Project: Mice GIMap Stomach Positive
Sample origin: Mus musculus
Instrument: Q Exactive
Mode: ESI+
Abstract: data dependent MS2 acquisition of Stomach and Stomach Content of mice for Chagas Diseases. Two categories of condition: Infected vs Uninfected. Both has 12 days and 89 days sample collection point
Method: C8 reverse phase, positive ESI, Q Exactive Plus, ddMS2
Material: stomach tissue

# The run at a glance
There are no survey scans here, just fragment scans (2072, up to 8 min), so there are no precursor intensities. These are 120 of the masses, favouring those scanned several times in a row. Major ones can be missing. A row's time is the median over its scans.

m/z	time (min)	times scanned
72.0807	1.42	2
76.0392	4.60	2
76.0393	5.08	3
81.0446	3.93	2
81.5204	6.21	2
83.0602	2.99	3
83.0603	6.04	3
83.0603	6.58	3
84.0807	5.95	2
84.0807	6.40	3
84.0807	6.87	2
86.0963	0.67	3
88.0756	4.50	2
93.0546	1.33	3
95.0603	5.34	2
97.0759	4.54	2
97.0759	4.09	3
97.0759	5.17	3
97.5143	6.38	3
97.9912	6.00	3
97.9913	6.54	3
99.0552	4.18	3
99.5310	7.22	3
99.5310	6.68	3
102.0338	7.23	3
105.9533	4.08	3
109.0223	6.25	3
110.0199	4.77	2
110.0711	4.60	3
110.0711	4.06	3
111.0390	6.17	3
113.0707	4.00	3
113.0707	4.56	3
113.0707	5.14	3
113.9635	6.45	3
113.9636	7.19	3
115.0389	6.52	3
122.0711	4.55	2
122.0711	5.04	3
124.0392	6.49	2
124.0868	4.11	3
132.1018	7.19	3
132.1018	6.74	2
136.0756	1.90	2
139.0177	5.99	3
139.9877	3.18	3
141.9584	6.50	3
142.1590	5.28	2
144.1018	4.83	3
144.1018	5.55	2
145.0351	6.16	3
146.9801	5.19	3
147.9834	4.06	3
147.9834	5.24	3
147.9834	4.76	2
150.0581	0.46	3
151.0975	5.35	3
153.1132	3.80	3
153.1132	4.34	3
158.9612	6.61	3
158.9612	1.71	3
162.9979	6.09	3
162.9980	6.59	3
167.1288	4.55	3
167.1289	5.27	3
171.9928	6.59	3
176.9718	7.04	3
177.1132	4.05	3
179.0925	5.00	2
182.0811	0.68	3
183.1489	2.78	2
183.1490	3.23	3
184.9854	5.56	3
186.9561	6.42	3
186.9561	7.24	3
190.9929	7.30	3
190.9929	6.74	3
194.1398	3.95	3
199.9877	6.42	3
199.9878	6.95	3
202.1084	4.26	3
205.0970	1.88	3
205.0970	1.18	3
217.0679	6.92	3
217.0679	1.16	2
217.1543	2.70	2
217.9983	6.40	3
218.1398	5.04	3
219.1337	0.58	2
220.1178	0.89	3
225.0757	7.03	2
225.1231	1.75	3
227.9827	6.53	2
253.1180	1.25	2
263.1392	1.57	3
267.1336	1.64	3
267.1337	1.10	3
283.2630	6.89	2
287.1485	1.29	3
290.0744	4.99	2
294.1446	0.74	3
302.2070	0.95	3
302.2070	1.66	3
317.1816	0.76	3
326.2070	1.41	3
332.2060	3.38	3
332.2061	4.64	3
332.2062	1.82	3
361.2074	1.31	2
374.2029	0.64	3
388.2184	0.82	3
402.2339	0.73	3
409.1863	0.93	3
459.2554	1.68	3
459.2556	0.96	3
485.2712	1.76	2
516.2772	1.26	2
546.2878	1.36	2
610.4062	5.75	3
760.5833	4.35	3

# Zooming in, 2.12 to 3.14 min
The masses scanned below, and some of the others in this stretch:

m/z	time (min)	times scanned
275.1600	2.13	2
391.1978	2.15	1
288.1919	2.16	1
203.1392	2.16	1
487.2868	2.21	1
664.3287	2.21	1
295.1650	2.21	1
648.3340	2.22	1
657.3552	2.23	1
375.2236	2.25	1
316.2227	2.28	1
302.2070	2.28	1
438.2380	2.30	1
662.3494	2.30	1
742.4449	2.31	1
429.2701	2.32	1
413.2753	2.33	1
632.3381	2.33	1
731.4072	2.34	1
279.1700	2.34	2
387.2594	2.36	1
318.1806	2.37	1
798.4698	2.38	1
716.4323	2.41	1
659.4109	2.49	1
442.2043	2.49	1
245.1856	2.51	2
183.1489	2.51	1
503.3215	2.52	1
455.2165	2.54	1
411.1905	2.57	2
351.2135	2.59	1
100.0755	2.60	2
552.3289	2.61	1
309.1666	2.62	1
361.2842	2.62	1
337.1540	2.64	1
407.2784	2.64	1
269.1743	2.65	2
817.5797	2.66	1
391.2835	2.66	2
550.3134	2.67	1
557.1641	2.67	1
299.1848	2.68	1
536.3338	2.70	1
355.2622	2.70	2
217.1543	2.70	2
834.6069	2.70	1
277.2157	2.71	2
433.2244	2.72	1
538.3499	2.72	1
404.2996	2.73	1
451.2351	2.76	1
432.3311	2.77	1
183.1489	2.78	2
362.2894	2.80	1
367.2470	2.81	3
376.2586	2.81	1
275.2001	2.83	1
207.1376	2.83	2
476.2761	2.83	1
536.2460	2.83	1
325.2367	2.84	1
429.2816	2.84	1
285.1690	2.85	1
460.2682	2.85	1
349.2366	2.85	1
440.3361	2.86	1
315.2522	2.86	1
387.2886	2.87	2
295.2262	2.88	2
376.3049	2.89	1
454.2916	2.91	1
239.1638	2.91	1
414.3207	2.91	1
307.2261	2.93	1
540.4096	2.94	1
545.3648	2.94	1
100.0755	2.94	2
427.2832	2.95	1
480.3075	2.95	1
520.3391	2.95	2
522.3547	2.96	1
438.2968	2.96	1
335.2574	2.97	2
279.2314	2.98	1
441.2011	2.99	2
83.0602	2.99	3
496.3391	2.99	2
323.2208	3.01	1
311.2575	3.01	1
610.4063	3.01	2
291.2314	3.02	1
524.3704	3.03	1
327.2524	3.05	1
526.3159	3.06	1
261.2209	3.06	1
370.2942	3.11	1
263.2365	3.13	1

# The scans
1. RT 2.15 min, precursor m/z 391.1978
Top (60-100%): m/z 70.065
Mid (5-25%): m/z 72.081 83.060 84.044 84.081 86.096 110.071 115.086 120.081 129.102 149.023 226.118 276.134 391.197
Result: Likely Pro-Gln-Phe, NC(=O)CCC(NC(=O)C1CCCN1)C(=O)NC(Cc1ccccc1)C(=O)O or a close isomer (C19H26N4O5, [M+H]+). Likely class: Carboxylic acids and derivatives.
Peak formulas, by exact mass:
391.197 = C19H27N4O5+ precursor
276.134 = C14H18N3O3+
226.118 = C10H16N3O3+
149.023 = C8H5O3+
129.102 = C6H13N2O+
120.081 = C8H10N+
115.086 = C5H11N2O+
110.071 = C5H8N3+
86.096 = C5H12N+
84.081 = C5H10N+
84.044 = C4H6NO+
83.060 = C4H7N2+
72.081 = C4H10N+
70.065 = C4H8N+

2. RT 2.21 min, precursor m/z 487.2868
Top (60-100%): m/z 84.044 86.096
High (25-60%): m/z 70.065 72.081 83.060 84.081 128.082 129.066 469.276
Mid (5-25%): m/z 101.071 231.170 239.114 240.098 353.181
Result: C21H39N6O7+; most likely C21H38N6O7 as [M+H]+. No structure assigned.
Peak formulas, by exact mass:
469.276 = C21H37N6O6+ (H2O lost)
353.181 = C16H25N4O5+
240.098 = C10H14N3O4+
239.114 = C10H15N4O3+
231.170 = C11H23N2O3+
129.066 = C5H9N2O2+
128.082 = C5H10N3O+
101.071 = C4H9N2O+
86.096 = C5H12N+
84.081 = C5H10N+
84.044 = C4H6NO+
83.060 = C4H7N2+
72.081 = C4H10N+
70.065 = C4H8N+

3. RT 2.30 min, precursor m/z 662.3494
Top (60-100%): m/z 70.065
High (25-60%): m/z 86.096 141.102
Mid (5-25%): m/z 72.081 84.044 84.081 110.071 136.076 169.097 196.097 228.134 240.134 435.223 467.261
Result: Ion formula probably C31H48N7O9+.
Peak formulas, by exact mass:
467.261 = C21H35N6O6+
435.223 = C21H31N4O6+
240.134 = C11H18N3O3+
228.134 = C10H18N3O3+
196.097 = C10H14NO3+
169.097 = C8H13N2O2+
141.102 = C7H13N2O+
136.076 = C8H10NO+
110.071 = C5H8N3+
86.096 = C5H12N+
84.081 = C5H10N+
84.044 = C4H6NO+
72.081 = C4H10N+
70.065 = C4H8N+

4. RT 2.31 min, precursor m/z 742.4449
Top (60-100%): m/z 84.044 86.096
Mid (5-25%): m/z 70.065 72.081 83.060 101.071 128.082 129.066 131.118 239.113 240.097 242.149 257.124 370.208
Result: Small ions: 131.118 C6H15N2O+, 129.066 C5H9N2O2+, 128.082 C5H10N3O+, 101.071 C4H9N2O+, 86.096 C5H12N+, 84.044 C4H6NO+, 83.060 C4H7N2+, 72.081 C4H10N+, 70.065 C4H8N+. No confident formula. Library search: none.

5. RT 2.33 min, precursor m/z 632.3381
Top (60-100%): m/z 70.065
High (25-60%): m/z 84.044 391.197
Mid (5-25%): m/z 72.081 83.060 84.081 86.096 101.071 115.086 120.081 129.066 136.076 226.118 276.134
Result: Ion formula probably C30H46N7O8+.
Peak formulas, by exact mass:
391.197 = C19H27N4O5+
276.134 = C14H18N3O3+
226.118 = C10H16N3O3+
136.076 = C8H10NO+
129.066 = C5H9N2O2+
120.081 = C8H10N+
115.086 = C5H11N2O+
101.071 = C4H9N2O+
86.096 = C5H12N+
84.081 = C5H10N+
84.044 = C4H6NO+
83.060 = C4H7N2+
72.081 = C4H10N+
70.065 = C4H8N+

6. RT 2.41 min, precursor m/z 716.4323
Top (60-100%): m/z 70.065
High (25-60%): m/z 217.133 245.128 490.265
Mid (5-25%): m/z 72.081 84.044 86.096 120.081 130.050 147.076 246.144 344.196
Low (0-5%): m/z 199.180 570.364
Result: C36H58N7O8+; most likely C36H57N7O8 as [M+H]+. No structure assigned.
Peak formulas, by exact mass:
490.265 = C24H36N5O6+
344.196 = C19H26N3O3+
246.144 = C10H20N3O4+
245.128 = C14H17N2O2+
217.133 = C13H17N2O+
147.076 = C5H11N2O3+
130.050 = C5H8NO3+
120.081 = C8H10N+
86.096 = C5H12N+
84.044 = C4H6NO+
72.081 = C4H10N+
70.065 = C4H8N+

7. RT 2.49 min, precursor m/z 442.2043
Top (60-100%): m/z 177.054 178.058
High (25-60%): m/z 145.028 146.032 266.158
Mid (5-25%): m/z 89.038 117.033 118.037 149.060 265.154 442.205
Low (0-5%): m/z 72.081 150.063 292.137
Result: [M+H]+ of C24H28N2O6; best candidate, uncertain: Diferuloyl putrescine, COc1cc(C=CC(=O)NCCCCNC(=O)C=Cc2ccc(O)c(OC)c2)ccc1O. The selected precursor is its M+1 isotope peak.

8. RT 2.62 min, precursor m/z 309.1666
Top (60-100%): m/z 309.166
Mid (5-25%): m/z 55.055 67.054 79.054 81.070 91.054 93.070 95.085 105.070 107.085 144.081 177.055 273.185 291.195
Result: C15H26NaO5+; most likely C15H26O5 as [M+Na]+. No structure assigned. This scan alone may not settle the call.
Peak formulas, by exact mass:
309.166 = C15H26NaO5+ precursor
107.085 = C8H11+
105.070 = C8H9+
95.085 = C7H11+
93.070 = C7H9+
91.054 = C7H7+
81.070 = C6H9+
79.054 = C6H7+
67.054 = C5H7+
55.055 = C4H7+

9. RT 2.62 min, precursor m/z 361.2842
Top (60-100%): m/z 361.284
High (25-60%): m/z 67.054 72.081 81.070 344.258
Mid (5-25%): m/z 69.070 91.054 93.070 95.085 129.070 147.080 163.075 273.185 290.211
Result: Ion formula probably C22H37N2O2+.
Peak formulas, by exact mass:
361.284 = C22H37N2O2+ precursor
344.258 = C22H34NO2+ (NH3 lost)
290.211 = C18H28NO2+ (C4H9N lost)
273.185 = C18H25O2+ (C4H12N2 lost)
163.075 = C10H11O2+
147.080 = C10H11O+
129.070 = C10H9+
95.085 = C7H11+
93.070 = C7H9+
91.054 = C7H7+
81.070 = C6H9+
72.081 = C4H10N+
69.070 = C5H9+
67.054 = C5H7+

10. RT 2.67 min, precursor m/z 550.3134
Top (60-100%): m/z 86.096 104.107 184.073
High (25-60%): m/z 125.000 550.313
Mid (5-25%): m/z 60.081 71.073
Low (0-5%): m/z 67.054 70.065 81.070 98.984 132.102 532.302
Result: Ion formula C26H49NO9P+; adduct and structure open.
Peak formulas, by exact mass:
550.313 = C26H49NO9P+ precursor
532.302 = C26H47NO8P+ (H2O lost)
184.073 = C5H15NO4P+
125.000 = C2H6O4P+
104.107 = C5H14NO+
86.096 = C5H12N+
70.065 = C4H8N+
60.081 = C3H10N+

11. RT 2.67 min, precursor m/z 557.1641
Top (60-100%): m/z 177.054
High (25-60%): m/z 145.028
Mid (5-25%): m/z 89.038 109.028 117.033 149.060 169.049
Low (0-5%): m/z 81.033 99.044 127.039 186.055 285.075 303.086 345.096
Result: Ion formula C28H29O12+; adduct and structure open. Likely class: Cinnamic acids and derivatives.
Peak formulas, by exact mass:
303.086 = C16H15O6+
177.054 = C10H9O3+
169.049 = C8H9O4+
149.060 = C9H9O2+
145.028 = C9H5O2+
117.033 = C8H5O+
109.028 = C6H5O2+
89.038 = C7H5+

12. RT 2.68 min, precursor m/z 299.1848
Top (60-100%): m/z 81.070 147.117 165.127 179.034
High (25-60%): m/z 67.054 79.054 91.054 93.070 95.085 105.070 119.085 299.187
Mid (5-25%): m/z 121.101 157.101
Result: Ion formula C16H27O5+; adduct and structure open.
Peak formulas, by exact mass:
299.187 = C16H27O5+ precursor
165.127 = C11H17O+
157.101 = C12H13+
147.117 = C11H15+
121.101 = C9H13+
119.085 = C9H11+
105.070 = C8H9+
95.085 = C7H11+
93.070 = C7H9+
91.054 = C7H7+
81.070 = C6H9+
79.054 = C6H7+
67.054 = C5H7+

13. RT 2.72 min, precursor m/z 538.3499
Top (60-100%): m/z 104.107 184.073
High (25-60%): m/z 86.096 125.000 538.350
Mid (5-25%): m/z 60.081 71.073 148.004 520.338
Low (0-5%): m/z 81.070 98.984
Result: [M+H]+ of LPC 18:1;O, C26H52NO8P.
Peak formulas, by exact mass:
538.350 = C26H53NO8P+ precursor
520.338 = C26H51NO7P+ (H2O lost)
184.073 = C5H15NO4P+
125.000 = C2H6O4P+
104.107 = C5H14NO+
86.096 = C5H12N+
60.081 = C3H10N+

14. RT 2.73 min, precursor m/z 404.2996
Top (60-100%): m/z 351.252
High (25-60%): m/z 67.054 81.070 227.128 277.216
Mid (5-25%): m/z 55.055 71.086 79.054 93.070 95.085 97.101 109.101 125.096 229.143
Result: C21H42NO6+; most likely C21H38O6 as [M+NH4]+. No structure assigned.
Peak formulas, by exact mass:
351.252 = C21H35O4+ (2 H2O + NH3 lost)
277.216 = C18H29O2+
229.143 = C12H21O4+
125.096 = C8H13O+
109.101 = C8H13+
97.101 = C7H13+
95.085 = C7H11+
93.070 = C7H9+
81.070 = C6H9+
79.054 = C6H7+
71.086 = C5H11+
67.054 = C5H7+
55.055 = C4H7+

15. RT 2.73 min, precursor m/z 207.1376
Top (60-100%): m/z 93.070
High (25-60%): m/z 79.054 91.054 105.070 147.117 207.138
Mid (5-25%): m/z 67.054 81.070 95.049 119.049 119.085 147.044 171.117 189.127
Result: Ion formula C13H19O2+; adduct and structure open.
Peak formulas, by exact mass:
207.138 = C13H19O2+ precursor
189.127 = C13H17O+ (H2O lost)
171.117 = C13H15+ (2 H2O lost)
147.117 = C11H15+ (C2H4O2 lost)
119.085 = C9H11+ (C4H8O2 lost)
119.049 = C8H7O+ (C5H12O lost)
105.070 = C8H9+
95.049 = C6H7O+
93.070 = C7H9+
91.054 = C7H7+
81.070 = C6H9+
79.054 = C6H7+
67.054 = C5H7+

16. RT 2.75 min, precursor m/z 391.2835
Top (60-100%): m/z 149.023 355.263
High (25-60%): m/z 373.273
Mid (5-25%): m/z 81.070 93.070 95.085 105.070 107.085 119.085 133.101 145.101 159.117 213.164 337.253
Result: Likely 12-Ketolithocholic acid, CC(CCC(=O)O)C1CCC2C3CCC4CC(O)CCC4(C)C3CC(=O)C12C or a close isomer (C24H38O4, [M+H]+).
Peak formulas, by exact mass:
373.273 = C24H37O3+ (H2O lost)
355.263 = C24H35O2+ (2 H2O lost)
337.253 = C24H33O+ (3 H2O lost)
213.164 = C16H21+
159.117 = C12H15+
149.023 = C8H5O3+
145.101 = C11H13+
133.101 = C10H13+
119.085 = C9H11+
107.085 = C8H11+
105.070 = C8H9+
95.085 = C7H11+
93.070 = C7H9+
81.070 = C6H9+
Chance of each structure for C24H38O4 [M+H]+:
12-Ketolithocholic acid, CC(CCC(=O)O)C1CCC2C3CCC4CC(O)CCC4(C)C3CC(=O)C12C, p=0.28
3beta-Hydroxy-11-oxo-5beta-cholan-24-oic Acid, CC(CCC(=O)O)C1CCC2C3CCC4CC(O)CCC4(C)C3C(=O)CC12C, p=0.12
3alpha,7beta-Dihydroxy-5beta-chol-22-en-24-oic Acid, CC(C=CC(=O)O)C1CCC2C3C(O)CC4CC(O)CCC4(C)C3CCC12C, p=0.06
7beta-Hydroxy-12-oxo-5beta-cholan-24-oic Acid, CC(CCC(=O)O)C1CCC2C3C(O)CC4CCCCC4(C)C3CC(=O)C12C, p=0.05
none of these, p=0.49

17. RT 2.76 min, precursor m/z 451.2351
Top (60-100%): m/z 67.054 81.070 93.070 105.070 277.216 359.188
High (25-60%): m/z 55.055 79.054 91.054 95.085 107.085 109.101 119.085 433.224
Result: Losses from the precursor: H2O to 433.224. Ranked ion formulas (unconfirmed): C23H36N2O5P+, score 0.71; C24H36ClN2O4+, score 0.17; C28H32N2NaO2+, score 0.09. The first would be C23H35N2O5P as [M+H]+. Assuming C23H36N2O5P+: assigned product ions: 433.224 C23H34N2O4P+, 277.216 C18H29O2+, 119.085 C9H11+, 109.101 C8H13+, 107.085 C8H11+, 105.070 C8H9+, 95.085 C7H11+, 93.070 C7H9+, 91.054 C7H7+, 81.070 C6H9+, 79.054 C6H7+, 67.054 C5H7+, 55.055 C4H7+. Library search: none.

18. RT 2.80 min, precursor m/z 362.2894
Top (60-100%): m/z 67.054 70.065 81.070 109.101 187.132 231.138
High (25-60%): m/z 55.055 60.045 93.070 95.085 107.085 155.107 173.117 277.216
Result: Ion formula C19H40NO5+; adduct and structure open.
Peak formulas, by exact mass:
277.216 = C18H29O2+
187.132 = C10H19O3+
173.117 = C9H17O3+
155.107 = C9H15O2+
109.101 = C8H13+
107.085 = C8H11+
95.085 = C7H11+
93.070 = C7H9+
81.070 = C6H9+
67.054 = C5H7+
55.055 = C4H7+

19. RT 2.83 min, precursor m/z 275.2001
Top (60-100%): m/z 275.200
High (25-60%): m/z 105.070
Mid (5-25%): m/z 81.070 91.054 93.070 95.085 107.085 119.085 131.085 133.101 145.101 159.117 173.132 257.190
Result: Ion formula C18H27O2+; adduct and structure open. Likely class: Fatty Acyls.
Peak formulas, by exact mass:
275.200 = C18H27O2+ precursor
257.190 = C18H25O+ (H2O lost)
173.132 = C13H17+
159.117 = C12H15+
145.101 = C11H13+
133.101 = C10H13+
131.085 = C10H11+
119.085 = C9H11+
107.085 = C8H11+
105.070 = C8H9+
95.085 = C7H11+
93.070 = C7H9+
91.054 = C7H7+
81.070 = C6H9+

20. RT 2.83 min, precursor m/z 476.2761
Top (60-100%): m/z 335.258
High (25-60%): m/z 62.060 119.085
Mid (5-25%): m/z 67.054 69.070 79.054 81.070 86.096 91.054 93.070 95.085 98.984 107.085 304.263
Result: Lipid: LPE 18:3 (C23H42NO7P, [M+H]+). The chain is known only by its carbons and double bonds.
Peak formulas, by exact mass:
335.258 = C21H35O3+
304.263 = C20H34NO+
119.085 = C9H11+
107.085 = C8H11+
98.984 = H4O4P+
95.085 = C7H11+
93.070 = C7H9+
91.054 = C7H7+
81.070 = C6H9+
79.054 = C6H7+
69.070 = C5H9+
67.054 = C5H7+
62.060 = C2H8NO+

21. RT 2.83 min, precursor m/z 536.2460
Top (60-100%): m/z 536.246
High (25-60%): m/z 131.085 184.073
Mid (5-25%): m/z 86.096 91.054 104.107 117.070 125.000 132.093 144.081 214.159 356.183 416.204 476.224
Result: Losses from the precursor: C2H4O2 to 476.224, C6H12O6 to 356.183. Small ions: 144.081 C10H10N+, 131.085 C10H11+, 117.070 C9H9+, 104.107 C5H14NO+, 91.054 C7H7+, 86.096 C5H12N+. Ranked ion formulas (unconfirmed): C25H39NNaO10+, score 0.27. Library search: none.

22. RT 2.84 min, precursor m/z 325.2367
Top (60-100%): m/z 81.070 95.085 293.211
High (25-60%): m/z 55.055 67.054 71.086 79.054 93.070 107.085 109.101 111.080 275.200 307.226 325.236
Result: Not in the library, but it fragments like FA 18:3;O offset by +30.0106 = +CH2O. Likely C19H32O4, observed as [M+H]+. The link is tentative.
Peak formulas, by exact mass:
325.236 = C19H33O4+ precursor
307.226 = C19H31O3+ (H2O lost)
111.080 = C7H11O+
109.101 = C8H13+
107.085 = C8H11+
95.085 = C7H11+
93.070 = C7H9+
81.070 = C6H9+
79.054 = C6H7+
71.086 = C5H11+
67.054 = C5H7+
55.055 = C4H7+

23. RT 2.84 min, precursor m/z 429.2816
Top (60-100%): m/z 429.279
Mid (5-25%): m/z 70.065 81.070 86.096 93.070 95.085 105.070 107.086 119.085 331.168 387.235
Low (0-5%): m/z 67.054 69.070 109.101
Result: Losses from the precursor: C3H6 to 387.235. Small ions: 119.085 C9H11+, 109.101 C8H13+, 107.086 C8H11+, 105.070 C8H9+, 95.085 C7H11+, 93.070 C7H9+, 86.096 C5H12N+, 81.070 C6H9+, 70.065 C4H8N+, 69.070 C5H9+, 67.054 C5H7+. No confident formula. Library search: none.

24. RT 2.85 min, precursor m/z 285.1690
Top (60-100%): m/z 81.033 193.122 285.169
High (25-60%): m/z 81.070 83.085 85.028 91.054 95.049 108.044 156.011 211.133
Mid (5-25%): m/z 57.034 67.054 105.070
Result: Ion formula C15H25O5+; adduct and structure open.
Peak formulas, by exact mass:
285.169 = C15H25O5+ precursor
211.133 = C12H19O3+ (C3H6O2 lost)
193.122 = C12H17O2+ (C3H8O3 lost)
105.070 = C8H9+
95.049 = C6H7O+
91.054 = C7H7+
85.028 = C4H5O2+
83.085 = C6H11+
81.070 = C6H9+
81.033 = C5H5O+
67.054 = C5H7+
57.034 = C3H5O+

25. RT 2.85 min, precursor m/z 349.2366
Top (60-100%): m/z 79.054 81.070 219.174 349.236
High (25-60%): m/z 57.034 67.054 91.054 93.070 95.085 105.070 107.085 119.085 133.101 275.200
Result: Ion formula C21H33O4+; adduct and structure open.
Peak formulas, by exact mass:
349.236 = C21H33O4+ precursor
275.200 = C18H27O2+ (C3H6O2 lost)
219.174 = C15H23O+
133.101 = C10H13+
119.085 = C9H11+
107.085 = C8H11+
105.070 = C8H9+
95.085 = C7H11+
93.070 = C7H9+
91.054 = C7H7+
81.070 = C6H9+
79.054 = C6H7+
67.054 = C5H7+
57.034 = C3H5O+

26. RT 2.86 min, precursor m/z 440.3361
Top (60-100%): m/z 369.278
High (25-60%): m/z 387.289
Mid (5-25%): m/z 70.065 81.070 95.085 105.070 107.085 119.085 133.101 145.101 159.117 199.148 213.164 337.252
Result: Ion formula C25H46NO5+; adduct and structure open. Likely class: Steroids and steroid derivatives.
Peak formulas, by exact mass:
387.289 = C25H39O3+ (2 H2O + NH3 lost)
369.278 = C25H37O2+
337.252 = C24H33O+
213.164 = C16H21+
199.148 = C15H19+
159.117 = C12H15+
145.101 = C11H13+
133.101 = C10H13+
119.085 = C9H11+
107.085 = C8H11+
105.070 = C8H9+
95.085 = C7H11+
81.070 = C6H9+

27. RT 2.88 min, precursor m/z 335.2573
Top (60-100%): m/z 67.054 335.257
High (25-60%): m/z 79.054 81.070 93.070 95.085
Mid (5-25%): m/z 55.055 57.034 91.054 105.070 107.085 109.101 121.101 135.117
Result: Ion formula C21H35O3+; adduct and structure open.
Peak formulas, by exact mass:
335.257 = C21H35O3+ precursor
135.117 = C10H15+
121.101 = C9H13+
109.101 = C8H13+
107.085 = C8H11+
105.070 = C8H9+
95.085 = C7H11+
93.070 = C7H9+
91.054 = C7H7+
81.070 = C6H9+
79.054 = C6H7+
67.054 = C5H7+
57.034 = C3H5O+
55.055 = C4H7+

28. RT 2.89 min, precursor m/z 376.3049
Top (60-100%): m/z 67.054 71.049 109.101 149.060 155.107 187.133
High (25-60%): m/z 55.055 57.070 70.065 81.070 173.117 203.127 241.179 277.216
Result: Ion formula C20H42NO5+; adduct and structure open.
Peak formulas, by exact mass:
277.216 = C18H29O2+
203.127 = C10H19O4+
187.133 = C10H19O3+
173.117 = C9H17O3+
155.107 = C9H15O2+
149.060 = C9H9O2+
109.101 = C8H13+
81.070 = C6H9+
71.049 = C4H7O+
67.054 = C5H7+
57.070 = C4H9+
55.055 = C4H7+

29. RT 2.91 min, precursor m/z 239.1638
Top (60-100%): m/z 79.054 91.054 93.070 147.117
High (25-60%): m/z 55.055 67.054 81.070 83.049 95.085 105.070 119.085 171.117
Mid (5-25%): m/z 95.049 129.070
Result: Ion formula C14H23O3+; adduct and structure open.
Peak formulas, by exact mass:
171.117 = C13H15+
147.117 = C11H15+ (C3H8O3 lost)
129.070 = C10H9+
119.085 = C9H11+
105.070 = C8H9+
95.085 = C7H11+
95.049 = C6H7O+
93.070 = C7H9+
91.054 = C7H7+
83.049 = C5H7O+
81.070 = C6H9+
79.054 = C6H7+
67.054 = C5H7+
55.055 = C4H7+

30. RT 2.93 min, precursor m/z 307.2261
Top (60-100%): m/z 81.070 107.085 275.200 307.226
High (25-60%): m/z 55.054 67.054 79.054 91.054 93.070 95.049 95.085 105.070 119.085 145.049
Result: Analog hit: FA 18:3;O2 | [M+H-H2O]+ | delta +14.0157 | +CH2. That gives C19H31O3+. Most simply one more CH2 (methylated form or homolog), position undetermined. The link is tentative.
Peak formulas, by exact mass:
307.226 = C19H31O3+ precursor
275.200 = C18H27O2+ (CH4O lost)
119.085 = C9H11+
107.085 = C8H11+
105.070 = C8H9+
95.085 = C7H11+
95.049 = C6H7O+
93.070 = C7H9+
91.054 = C7H7+
81.070 = C6H9+
79.054 = C6H7+
67.054 = C5H7+
55.054 = C4H7+

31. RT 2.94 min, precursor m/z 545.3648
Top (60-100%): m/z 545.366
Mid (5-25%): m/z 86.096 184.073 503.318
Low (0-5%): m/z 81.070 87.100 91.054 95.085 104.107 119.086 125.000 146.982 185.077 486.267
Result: Losses from the precursor: C3H6 to 503.318. Small ions: 119.086 C9H11+, 104.107 C5H14NO+, 95.085 C7H11+, 91.054 C7H7+, 86.096 C5H12N+, 81.070 C6H9+. No confident formula. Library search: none.

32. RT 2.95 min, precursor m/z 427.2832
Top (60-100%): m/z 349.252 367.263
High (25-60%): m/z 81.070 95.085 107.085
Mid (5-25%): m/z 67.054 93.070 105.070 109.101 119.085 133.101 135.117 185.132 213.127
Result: Level 3: related to the [M+H-H2O]+ ion of a known compound, CC(=O)OC1CCC2(C)C3CCC4(C)C(CC5CCCCC54C(C)=O)C3CC3OC32C1, with +O (+15.9949 Da). Ion formula C27H39O4+. The formula is firmer than the structure.
Peak formulas, by exact mass:
367.263 = C25H35O2+ (C2H4O2 lost)
349.252 = C25H33O+ (C2H6O3 lost)
213.127 = C15H17O+
185.132 = C14H17+
135.117 = C10H15+
133.101 = C10H13+
119.085 = C9H11+
109.101 = C8H13+
107.085 = C8H11+
105.070 = C8H9+
95.085 = C7H11+
93.070 = C7H9+
81.070 = C6H9+
67.054 = C5H7+

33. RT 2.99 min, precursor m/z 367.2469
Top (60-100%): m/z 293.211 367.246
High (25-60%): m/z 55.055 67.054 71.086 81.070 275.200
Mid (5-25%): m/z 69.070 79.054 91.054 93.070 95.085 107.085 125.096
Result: Ion formula C21H35O5+; adduct and structure open.
Peak formulas, by exact mass:
367.246 = C21H35O5+ precursor
293.211 = C18H29O3+ (C3H6O2 lost)
275.200 = C18H27O2+ (C3H8O3 lost)
125.096 = C8H13O+
107.085 = C8H11+
95.085 = C7H11+
93.070 = C7H9+
91.054 = C7H7+
81.070 = C6H9+
79.054 = C6H7+
71.086 = C5H11+
69.070 = C5H9+
67.054 = C5H7+
55.055 = C4H7+

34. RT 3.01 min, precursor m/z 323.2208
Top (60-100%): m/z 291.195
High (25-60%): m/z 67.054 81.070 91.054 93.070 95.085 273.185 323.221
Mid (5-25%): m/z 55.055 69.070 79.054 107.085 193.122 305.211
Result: Ion formula C19H31O4+; adduct and structure open.
Peak formulas, by exact mass:
323.221 = C19H31O4+ precursor
305.211 = C19H29O3+ (H2O lost)
291.195 = C18H27O3+ (CH4O lost)
273.185 = C18H25O2+
193.122 = C12H17O2+
107.085 = C8H11+
95.085 = C7H11+
93.070 = C7H9+
91.054 = C7H7+
81.070 = C6H9+
79.054 = C6H7+
69.070 = C5H9+
67.054 = C5H7+
55.055 = C4H7+

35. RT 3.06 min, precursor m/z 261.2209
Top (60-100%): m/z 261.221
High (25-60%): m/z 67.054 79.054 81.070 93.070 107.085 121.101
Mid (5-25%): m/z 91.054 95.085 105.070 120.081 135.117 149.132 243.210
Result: Precursor ion composition C18H29O+; no structure assigned.
Peak formulas, by exact mass:
261.221 = C18H29O+ precursor
243.210 = C18H27+ (H2O lost)
149.132 = C11H17+
135.117 = C10H15+
121.101 = C9H13+
107.085 = C8H11+
105.070 = C8H9+
95.085 = C7H11+
93.070 = C7H9+
91.054 = C7H7+
81.070 = C6H9+
79.054 = C6H7+
67.054 = C5H7+

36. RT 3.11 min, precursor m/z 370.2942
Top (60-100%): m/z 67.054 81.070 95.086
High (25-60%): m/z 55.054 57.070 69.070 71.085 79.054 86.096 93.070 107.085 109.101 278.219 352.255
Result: Ion formula C21H40NO4+; adduct and structure open.
Peak formulas, by exact mass:
109.101 = C8H13+
107.085 = C8H11+
95.086 = C7H11+
93.070 = C7H9+
81.070 = C6H9+
79.054 = C6H7+
71.085 = C5H11+
69.070 = C5H9+
67.054 = C5H7+
57.070 = C4H9+
55.054 = C4H7+

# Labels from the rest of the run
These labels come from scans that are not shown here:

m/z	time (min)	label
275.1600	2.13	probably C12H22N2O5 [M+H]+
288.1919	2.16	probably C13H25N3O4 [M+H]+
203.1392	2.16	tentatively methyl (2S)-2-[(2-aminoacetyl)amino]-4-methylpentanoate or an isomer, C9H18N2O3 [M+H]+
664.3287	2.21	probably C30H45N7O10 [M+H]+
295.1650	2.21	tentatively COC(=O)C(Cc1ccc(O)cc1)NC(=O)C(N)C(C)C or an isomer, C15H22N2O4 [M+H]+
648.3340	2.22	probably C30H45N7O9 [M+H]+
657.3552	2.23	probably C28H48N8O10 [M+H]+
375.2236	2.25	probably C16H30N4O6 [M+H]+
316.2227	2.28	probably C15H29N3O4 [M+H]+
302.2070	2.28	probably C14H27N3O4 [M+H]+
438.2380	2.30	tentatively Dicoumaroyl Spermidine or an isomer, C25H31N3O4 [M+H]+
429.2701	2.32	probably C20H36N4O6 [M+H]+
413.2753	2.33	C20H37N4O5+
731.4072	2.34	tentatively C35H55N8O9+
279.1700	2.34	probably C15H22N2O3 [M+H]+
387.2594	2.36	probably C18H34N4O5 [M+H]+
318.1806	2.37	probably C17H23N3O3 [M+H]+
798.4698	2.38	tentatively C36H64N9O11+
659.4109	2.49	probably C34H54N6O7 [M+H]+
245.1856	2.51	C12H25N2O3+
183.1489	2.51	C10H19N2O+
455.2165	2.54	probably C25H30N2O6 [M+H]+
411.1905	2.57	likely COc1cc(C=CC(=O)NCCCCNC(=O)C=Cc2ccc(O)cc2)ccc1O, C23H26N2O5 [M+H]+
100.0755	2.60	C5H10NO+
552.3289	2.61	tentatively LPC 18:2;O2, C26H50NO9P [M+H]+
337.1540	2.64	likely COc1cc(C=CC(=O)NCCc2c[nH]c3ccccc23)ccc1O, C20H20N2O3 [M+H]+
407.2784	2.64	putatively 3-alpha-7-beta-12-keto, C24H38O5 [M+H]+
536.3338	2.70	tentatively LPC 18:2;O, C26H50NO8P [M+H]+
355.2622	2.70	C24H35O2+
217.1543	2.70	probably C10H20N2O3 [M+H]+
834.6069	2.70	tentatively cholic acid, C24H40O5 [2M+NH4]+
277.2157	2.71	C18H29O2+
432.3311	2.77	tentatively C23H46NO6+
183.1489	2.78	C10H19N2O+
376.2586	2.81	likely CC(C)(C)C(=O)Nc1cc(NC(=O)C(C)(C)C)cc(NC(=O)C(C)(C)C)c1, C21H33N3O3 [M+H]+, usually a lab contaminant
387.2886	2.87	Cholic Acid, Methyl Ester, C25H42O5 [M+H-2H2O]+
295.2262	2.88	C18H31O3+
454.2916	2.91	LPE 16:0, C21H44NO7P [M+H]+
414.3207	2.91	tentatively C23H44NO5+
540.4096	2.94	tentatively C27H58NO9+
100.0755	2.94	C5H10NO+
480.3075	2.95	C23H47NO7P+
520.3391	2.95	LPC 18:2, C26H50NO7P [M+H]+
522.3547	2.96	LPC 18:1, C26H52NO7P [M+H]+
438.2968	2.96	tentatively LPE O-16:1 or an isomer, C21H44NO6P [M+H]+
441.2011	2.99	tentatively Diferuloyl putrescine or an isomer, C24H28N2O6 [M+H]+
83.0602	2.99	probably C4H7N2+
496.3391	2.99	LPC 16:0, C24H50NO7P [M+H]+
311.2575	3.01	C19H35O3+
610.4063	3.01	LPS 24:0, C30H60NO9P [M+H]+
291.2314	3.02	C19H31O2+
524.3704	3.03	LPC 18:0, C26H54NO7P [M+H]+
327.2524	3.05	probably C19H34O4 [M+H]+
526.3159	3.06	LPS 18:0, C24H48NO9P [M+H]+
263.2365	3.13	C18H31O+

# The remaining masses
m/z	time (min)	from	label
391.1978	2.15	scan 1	likely Pro-Gln-Phe or an isomer, C19H26N4O5 [M+H]+
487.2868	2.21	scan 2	probably C21H38N6O7 [M+H]+
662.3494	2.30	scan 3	tentatively C31H48N7O9+
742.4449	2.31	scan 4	no label
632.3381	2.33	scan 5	tentatively C30H46N7O8+
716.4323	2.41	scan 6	probably C36H57N7O8 [M+H]+
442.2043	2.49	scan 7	perhaps an isotope peak of C24H29N2O6+
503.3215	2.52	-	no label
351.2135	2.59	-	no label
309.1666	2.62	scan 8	probably C15H26O5 [M+Na]+
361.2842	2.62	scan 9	tentatively C22H37N2O2+
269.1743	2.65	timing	probably [M+H-H2O]+ of the molecule that gives 309.1666 (C15H26O5)
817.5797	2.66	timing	probably [2M+H]+ of the molecule that gives 834.6069 (tentatively cholic acid)
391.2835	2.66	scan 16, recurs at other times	likely 12-Ketolithocholic acid or an isomer, C24H38O4 [M+H]+ (perhaps background, or a peak's tail)
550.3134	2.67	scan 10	C26H49NO9P+
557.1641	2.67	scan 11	C28H29O12+
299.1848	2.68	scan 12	C16H27O5+
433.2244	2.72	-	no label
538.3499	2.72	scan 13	LPC 18:1;O, C26H52NO8P [M+H]+
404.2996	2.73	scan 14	probably C21H38O6 [M+NH4]+
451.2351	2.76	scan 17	no label
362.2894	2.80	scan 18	C19H40NO5+
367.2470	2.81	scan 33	C21H35O5+
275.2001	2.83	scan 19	C18H27O2+
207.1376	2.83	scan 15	C13H19O2+
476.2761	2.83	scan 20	LPE 18:3, C23H42NO7P [M+H]+
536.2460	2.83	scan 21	no label
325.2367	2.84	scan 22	probably C19H32O4 [M+H]+
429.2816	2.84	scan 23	no label
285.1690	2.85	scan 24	C15H25O5+
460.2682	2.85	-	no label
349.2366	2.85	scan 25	C21H33O4+
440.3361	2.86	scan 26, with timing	probably [M+NH4]+ of the molecule that gives 387.2886 (Cholic Acid, Methyl Ester)
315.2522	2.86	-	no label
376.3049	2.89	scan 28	C20H42NO5+
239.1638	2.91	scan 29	C14H23O3+
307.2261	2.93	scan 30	C19H31O3+
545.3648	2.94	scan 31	no label
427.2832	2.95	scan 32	C27H39O4+
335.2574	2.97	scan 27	C21H35O3+
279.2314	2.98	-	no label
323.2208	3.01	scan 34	C19H31O4+
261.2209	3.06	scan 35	C18H29O+
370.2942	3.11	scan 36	C21H40NO4+

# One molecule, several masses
- At 2.62 min, 2 masses probably come from one molecule, C15H26O5: 309.1666 [M+Na]+ and 269.1743 [M+H-H2O]+.
- At 2.70 min, 2 masses probably come from one molecule, tentatively cholic acid (C24H40O5): 834.6069 [2M+NH4]+ and 817.5797 [2M+H]+.
- At 2.87 min, 2 masses probably come from one molecule, Cholic Acid, Methyl Ester (C25H42O5): 387.2886 [M+H-2H2O]+ and 440.3361 [M+NH4]+.